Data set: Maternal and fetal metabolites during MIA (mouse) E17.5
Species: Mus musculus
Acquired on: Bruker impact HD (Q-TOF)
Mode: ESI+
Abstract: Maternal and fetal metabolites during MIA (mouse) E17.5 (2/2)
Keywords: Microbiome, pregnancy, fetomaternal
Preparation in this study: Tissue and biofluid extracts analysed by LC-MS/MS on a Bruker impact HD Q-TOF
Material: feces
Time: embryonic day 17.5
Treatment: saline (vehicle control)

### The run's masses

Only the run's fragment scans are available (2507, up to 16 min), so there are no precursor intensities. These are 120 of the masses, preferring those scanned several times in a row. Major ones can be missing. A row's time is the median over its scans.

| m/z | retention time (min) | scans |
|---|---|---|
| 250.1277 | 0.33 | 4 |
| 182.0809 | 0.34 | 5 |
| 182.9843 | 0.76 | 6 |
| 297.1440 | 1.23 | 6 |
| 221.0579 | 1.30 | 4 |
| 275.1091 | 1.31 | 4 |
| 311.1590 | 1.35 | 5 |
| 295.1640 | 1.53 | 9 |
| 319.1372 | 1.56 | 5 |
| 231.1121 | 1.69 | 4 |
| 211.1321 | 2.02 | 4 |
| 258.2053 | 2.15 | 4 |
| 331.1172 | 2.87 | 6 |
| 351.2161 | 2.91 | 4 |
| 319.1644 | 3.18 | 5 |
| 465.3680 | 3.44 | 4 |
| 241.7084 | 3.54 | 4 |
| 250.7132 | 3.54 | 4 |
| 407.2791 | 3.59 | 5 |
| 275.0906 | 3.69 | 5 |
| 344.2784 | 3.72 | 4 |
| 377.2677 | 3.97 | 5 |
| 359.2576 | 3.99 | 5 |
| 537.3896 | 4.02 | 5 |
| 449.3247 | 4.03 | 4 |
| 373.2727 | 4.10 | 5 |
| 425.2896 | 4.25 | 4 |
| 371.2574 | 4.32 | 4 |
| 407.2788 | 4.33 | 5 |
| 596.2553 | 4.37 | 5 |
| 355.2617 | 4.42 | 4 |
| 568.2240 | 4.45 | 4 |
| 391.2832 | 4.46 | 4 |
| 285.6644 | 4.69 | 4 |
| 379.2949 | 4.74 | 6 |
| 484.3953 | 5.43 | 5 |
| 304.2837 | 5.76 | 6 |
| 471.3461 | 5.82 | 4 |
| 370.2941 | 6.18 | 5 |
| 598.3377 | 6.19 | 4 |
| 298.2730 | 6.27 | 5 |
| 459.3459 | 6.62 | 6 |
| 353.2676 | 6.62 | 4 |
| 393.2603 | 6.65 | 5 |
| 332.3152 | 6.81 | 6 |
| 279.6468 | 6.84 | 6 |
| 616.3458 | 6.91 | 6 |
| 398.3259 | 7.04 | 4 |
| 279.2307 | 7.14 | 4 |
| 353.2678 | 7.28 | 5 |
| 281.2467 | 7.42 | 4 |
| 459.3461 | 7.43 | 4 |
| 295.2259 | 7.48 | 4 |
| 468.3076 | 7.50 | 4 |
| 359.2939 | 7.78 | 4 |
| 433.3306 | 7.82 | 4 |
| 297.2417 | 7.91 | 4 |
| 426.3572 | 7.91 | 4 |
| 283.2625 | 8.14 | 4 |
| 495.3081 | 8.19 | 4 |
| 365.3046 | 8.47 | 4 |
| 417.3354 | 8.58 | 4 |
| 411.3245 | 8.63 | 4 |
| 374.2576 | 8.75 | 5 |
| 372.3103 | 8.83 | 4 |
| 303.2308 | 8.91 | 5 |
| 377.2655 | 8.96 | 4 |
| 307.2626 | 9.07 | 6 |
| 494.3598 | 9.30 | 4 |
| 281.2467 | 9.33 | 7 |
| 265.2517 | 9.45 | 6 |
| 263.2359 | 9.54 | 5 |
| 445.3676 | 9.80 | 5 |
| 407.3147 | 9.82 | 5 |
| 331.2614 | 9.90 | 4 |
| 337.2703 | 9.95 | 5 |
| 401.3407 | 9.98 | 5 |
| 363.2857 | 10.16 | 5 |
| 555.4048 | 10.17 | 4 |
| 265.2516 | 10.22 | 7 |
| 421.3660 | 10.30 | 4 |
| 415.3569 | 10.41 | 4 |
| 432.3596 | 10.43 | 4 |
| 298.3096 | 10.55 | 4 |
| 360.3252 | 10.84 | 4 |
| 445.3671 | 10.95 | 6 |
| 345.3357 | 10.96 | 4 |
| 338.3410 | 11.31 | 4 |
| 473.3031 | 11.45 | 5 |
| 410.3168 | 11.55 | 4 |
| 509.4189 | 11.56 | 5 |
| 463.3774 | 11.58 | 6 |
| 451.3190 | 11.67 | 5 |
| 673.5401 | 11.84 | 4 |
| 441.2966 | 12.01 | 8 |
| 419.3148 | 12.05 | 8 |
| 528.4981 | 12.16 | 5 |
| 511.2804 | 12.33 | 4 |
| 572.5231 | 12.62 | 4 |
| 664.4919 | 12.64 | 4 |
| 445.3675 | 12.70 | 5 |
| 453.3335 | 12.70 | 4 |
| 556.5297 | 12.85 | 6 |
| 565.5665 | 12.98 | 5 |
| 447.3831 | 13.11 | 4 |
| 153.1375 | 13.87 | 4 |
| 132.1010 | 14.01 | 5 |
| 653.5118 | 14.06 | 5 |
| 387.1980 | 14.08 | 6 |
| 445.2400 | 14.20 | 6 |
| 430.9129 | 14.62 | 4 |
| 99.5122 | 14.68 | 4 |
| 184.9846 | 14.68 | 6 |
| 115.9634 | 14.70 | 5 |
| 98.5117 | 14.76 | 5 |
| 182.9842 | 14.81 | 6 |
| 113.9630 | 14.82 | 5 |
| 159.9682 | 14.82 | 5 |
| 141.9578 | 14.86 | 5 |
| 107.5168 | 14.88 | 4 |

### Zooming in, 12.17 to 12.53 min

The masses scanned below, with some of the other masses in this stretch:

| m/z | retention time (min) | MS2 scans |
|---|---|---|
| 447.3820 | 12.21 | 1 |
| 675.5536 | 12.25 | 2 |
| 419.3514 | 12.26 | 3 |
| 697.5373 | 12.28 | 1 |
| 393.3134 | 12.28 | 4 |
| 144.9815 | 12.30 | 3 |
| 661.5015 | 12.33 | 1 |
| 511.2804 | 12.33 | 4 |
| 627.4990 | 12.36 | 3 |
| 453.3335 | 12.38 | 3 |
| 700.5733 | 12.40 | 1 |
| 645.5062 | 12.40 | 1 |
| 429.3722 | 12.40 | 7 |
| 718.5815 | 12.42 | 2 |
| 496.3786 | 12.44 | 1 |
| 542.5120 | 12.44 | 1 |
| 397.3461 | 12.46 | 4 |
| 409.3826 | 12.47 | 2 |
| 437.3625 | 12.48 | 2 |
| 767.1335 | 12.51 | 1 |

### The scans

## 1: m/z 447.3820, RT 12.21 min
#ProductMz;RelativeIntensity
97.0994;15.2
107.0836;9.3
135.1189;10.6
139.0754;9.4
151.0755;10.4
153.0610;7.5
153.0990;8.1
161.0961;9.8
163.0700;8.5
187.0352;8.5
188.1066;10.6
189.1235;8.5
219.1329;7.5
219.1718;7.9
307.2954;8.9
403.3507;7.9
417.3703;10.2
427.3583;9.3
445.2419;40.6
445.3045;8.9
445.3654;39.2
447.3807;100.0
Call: Losses from the precursor: CH2O to 417.3703. By mass alone: 151.0755 C9H11O2+, 139.0754 C8H11O2+.

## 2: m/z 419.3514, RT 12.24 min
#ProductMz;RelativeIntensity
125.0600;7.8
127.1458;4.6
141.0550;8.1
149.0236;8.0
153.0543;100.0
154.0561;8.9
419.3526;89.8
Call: By mass alone: 153.0543 C8H9O3+, 125.0600 C7H9O2+.

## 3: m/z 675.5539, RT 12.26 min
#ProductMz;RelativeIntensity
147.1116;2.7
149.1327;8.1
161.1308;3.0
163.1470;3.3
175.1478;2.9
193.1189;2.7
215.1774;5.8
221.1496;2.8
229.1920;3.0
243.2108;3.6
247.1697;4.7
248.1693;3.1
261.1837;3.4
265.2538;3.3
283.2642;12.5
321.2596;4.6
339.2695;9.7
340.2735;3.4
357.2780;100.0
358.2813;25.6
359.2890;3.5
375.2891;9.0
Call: Likely formula C42H74O6 ([M+H]+, ion C42H75O6+). A better scan would help confirm this.
Structure candidates for C42H74O6 [M+H]+, most likely first:
  CCCCCCC(O)CCCCCCCCCCC(=O)OC1CCC2(C)C(CCC3C2CC(O)C2(C)C(C(C)CCC(=O)O)CCC32)C1 (in silico), p=6%
  CCCCCCC(O)CCCCCCCCCCC(=O)OC1CCC2(C)C(C1)CC(O)C1C2CCC2(C)C(C(C)CCC(=O)O)CCC12 (in silico), p=4%
  none of these, p=90%
Peak formulas, by exact mass:
  149.1327 C11H17+
  357.2780 C24H37O2+
  375.2891 C24H39O3+

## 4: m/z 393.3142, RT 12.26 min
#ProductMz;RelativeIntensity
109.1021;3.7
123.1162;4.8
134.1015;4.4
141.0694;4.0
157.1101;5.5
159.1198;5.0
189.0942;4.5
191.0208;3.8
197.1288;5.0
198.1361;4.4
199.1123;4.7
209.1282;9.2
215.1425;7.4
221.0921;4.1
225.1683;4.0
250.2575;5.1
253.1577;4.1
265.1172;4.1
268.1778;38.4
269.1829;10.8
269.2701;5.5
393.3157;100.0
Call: Likely formula C28H40O ([M+H]+, ion C28H41O+).

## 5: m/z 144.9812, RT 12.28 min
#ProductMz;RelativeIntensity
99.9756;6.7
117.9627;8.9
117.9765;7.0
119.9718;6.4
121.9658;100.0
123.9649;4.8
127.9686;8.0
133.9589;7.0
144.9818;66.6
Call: Likely inorganic or metal-containing ion.

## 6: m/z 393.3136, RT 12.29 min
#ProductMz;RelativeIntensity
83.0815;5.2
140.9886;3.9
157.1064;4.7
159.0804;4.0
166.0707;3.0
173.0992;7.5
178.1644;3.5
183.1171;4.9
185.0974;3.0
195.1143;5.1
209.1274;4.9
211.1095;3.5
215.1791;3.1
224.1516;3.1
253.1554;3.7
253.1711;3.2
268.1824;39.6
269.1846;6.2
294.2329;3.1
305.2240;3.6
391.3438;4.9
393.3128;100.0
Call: Tentative composition C28H41O+. A better scan would help confirm this.
Peak formulas, by exact mass:
  159.0804 C11H11O+
  183.1171 C14H15+
  215.1791 C16H23+ loss of C12H18O
  268.1824 C19H24O+•
  305.2240 C23H29+ loss of C5H12O
  393.3128 precursor

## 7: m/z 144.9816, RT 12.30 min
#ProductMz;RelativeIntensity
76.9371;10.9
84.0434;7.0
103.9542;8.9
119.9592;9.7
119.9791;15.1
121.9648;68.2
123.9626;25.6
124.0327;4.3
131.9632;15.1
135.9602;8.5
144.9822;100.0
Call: Composition C2H7ClO3P+; not identified further. A better scan would help confirm this. Much of the strong signal is not assigned to this ion.

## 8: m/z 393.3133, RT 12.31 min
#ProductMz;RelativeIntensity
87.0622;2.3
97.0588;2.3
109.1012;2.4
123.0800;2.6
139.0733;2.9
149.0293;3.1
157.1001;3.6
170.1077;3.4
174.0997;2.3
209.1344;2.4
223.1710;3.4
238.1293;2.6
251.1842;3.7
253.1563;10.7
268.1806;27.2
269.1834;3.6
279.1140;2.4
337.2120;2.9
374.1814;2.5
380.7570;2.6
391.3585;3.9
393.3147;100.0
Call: Tentative composition C28H41O+. A better scan would help confirm this.
Peak formulas, by exact mass:
  109.1012 C8H13+
  123.0800 C8H11O+
  157.1001 C12H13+
  170.1077 C13H14+•
  268.1806 C19H24O+•
  393.3147 precursor

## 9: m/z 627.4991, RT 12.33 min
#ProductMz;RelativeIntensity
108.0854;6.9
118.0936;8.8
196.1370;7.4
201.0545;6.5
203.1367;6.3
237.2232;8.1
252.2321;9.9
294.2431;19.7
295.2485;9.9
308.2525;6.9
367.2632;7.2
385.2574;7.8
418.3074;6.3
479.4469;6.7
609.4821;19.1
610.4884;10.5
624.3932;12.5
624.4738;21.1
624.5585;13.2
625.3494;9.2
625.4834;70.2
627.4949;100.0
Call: Tentative composition C40H67O5+.

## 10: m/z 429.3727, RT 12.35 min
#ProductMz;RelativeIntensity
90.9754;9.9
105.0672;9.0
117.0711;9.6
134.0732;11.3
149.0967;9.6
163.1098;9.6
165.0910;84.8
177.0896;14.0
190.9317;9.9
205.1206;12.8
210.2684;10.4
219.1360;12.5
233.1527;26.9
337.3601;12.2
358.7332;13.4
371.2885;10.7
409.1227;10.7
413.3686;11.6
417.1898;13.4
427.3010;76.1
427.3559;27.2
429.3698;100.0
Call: Tentative composition C29H49O2+.

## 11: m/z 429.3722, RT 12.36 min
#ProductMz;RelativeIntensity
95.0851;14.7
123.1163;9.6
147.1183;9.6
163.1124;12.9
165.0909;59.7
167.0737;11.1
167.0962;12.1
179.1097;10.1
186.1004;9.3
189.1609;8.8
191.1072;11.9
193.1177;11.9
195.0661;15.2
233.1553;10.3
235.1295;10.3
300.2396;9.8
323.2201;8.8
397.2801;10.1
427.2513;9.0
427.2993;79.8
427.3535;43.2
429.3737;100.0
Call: By mass alone: 165.0909 C10H13O2+, 123.1163 C9H15+, 95.0851 C7H11+.

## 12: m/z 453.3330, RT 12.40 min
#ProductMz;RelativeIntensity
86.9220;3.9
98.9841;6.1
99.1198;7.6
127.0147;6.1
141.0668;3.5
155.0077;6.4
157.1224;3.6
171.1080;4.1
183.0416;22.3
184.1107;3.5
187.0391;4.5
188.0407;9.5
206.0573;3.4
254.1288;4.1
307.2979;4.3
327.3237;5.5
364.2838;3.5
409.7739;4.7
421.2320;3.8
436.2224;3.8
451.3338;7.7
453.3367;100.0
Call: By mass alone: 157.1224 C9H17O2+.

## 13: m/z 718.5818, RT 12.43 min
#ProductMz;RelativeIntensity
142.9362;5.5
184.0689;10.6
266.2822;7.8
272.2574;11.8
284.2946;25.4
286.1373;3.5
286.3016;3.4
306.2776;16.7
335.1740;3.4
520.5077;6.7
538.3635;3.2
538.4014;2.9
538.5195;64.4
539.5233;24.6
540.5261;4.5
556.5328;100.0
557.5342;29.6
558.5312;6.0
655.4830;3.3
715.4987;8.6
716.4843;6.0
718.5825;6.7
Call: Composition C40H80NO9+; not identified further.
Peak formulas, by exact mass:
  266.2822 C18H36N+
  272.2574 C16H34NO2+
  284.2946 C18H38NO+
  306.2776 C20H36NO+
  520.5077 C34H66NO2+ loss of C6H14O7
  538.5195 C34H68NO3+ loss of C6H12O6
  718.5825 precursor

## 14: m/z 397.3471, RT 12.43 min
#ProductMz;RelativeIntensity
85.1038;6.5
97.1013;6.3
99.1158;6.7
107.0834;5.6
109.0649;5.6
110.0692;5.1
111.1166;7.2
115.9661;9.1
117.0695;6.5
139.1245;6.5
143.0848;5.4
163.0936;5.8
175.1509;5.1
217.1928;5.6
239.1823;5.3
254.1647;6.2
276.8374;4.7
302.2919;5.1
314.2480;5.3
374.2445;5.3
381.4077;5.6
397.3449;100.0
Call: Tentative composition C28H45O+. A better scan would help confirm this.

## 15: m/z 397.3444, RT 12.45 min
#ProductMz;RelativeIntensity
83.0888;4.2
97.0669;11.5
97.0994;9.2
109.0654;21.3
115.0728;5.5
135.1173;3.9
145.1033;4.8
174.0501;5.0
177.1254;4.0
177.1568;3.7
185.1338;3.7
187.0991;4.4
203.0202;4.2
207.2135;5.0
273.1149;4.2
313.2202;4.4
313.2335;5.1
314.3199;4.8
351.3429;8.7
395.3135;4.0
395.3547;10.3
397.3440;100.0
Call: Tentative composition C28H45O+. A better scan would help confirm this.

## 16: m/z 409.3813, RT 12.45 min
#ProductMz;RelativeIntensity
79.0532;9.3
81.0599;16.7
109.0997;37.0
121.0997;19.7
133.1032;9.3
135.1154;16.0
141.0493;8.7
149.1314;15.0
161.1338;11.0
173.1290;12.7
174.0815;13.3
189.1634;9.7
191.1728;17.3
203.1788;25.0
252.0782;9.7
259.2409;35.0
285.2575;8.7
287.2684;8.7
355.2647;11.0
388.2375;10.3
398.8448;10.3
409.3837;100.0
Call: Tentative composition C30H49+.

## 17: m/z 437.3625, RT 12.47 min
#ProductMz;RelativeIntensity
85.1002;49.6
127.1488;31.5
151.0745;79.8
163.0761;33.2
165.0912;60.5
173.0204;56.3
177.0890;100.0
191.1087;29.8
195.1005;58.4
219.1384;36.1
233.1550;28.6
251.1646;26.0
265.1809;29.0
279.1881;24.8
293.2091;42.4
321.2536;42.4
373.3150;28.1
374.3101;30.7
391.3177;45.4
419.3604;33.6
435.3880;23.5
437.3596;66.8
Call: Tentative composition C27H49O4+. A better scan would help confirm this.

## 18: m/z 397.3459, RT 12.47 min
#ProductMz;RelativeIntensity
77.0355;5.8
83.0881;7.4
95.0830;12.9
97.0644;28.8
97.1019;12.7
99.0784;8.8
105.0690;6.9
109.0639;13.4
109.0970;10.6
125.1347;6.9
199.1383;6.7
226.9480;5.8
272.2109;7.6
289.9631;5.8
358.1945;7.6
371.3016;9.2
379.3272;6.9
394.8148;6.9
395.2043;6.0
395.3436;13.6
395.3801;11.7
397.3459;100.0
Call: Tentative composition C28H45O+.

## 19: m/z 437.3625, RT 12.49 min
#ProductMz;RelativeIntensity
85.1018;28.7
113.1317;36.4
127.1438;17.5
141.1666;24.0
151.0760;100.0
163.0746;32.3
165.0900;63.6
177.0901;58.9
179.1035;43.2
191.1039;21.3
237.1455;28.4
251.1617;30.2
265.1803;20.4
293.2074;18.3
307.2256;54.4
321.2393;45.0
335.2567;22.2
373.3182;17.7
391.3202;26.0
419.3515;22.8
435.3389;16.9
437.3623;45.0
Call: Tentative composition C27H49O4+. A better scan would help confirm this.

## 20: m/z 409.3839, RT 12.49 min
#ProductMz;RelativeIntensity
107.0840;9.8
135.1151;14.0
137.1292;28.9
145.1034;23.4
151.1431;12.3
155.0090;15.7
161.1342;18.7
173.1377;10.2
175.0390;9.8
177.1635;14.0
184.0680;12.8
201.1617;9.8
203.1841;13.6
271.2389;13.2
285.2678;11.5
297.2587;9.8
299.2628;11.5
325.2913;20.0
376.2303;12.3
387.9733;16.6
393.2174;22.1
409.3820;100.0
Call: Tentative composition C30H49+. A better scan would help confirm this. Much of the strong signal is not assigned to this ion.

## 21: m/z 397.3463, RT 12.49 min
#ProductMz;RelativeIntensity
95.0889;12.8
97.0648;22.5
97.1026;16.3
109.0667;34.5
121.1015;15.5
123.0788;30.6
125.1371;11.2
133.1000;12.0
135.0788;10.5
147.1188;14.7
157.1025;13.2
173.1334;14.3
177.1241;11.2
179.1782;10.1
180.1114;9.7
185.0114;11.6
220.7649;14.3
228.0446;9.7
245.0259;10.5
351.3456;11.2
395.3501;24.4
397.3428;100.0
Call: Tentative composition C28H45O+.

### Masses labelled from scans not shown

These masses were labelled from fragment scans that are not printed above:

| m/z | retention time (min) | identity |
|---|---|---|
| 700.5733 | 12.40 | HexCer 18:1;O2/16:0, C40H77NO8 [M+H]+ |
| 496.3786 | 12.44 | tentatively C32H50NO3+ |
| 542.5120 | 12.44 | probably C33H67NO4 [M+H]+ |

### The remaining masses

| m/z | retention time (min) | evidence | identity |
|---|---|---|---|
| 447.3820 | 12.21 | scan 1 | not assigned |
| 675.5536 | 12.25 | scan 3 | probably C42H74O6 [M+H]+ |
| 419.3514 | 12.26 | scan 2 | not assigned |
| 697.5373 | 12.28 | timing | probably [M+Na]+ of the molecule that gives 675.5536 (C42H74O6) |
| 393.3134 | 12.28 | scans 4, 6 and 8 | probably C28H40O [M+H]+ |
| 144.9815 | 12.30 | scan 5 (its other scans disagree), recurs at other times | probably an inorganic or metal-containing ion (perhaps background, or a peak's tail) |
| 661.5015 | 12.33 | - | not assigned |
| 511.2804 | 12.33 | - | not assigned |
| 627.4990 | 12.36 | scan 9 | tentatively C40H67O5+ |
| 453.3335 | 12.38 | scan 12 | not assigned |
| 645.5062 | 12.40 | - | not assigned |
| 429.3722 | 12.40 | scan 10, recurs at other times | tentatively C29H49O2+ (perhaps background, or a peak's tail) |
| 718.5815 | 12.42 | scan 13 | C40H80NO9+ |
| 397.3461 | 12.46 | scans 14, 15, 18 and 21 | tentatively C28H45O+ |
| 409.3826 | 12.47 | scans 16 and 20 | tentatively C30H49+ |
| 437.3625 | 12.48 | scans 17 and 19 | tentatively C27H49O4+ |
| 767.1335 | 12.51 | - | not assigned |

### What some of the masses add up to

- At 12.25 min, 2 masses probably come from one molecule, C42H74O6: 675.5536 [M+H]+ and 697.5373 [M+Na]+.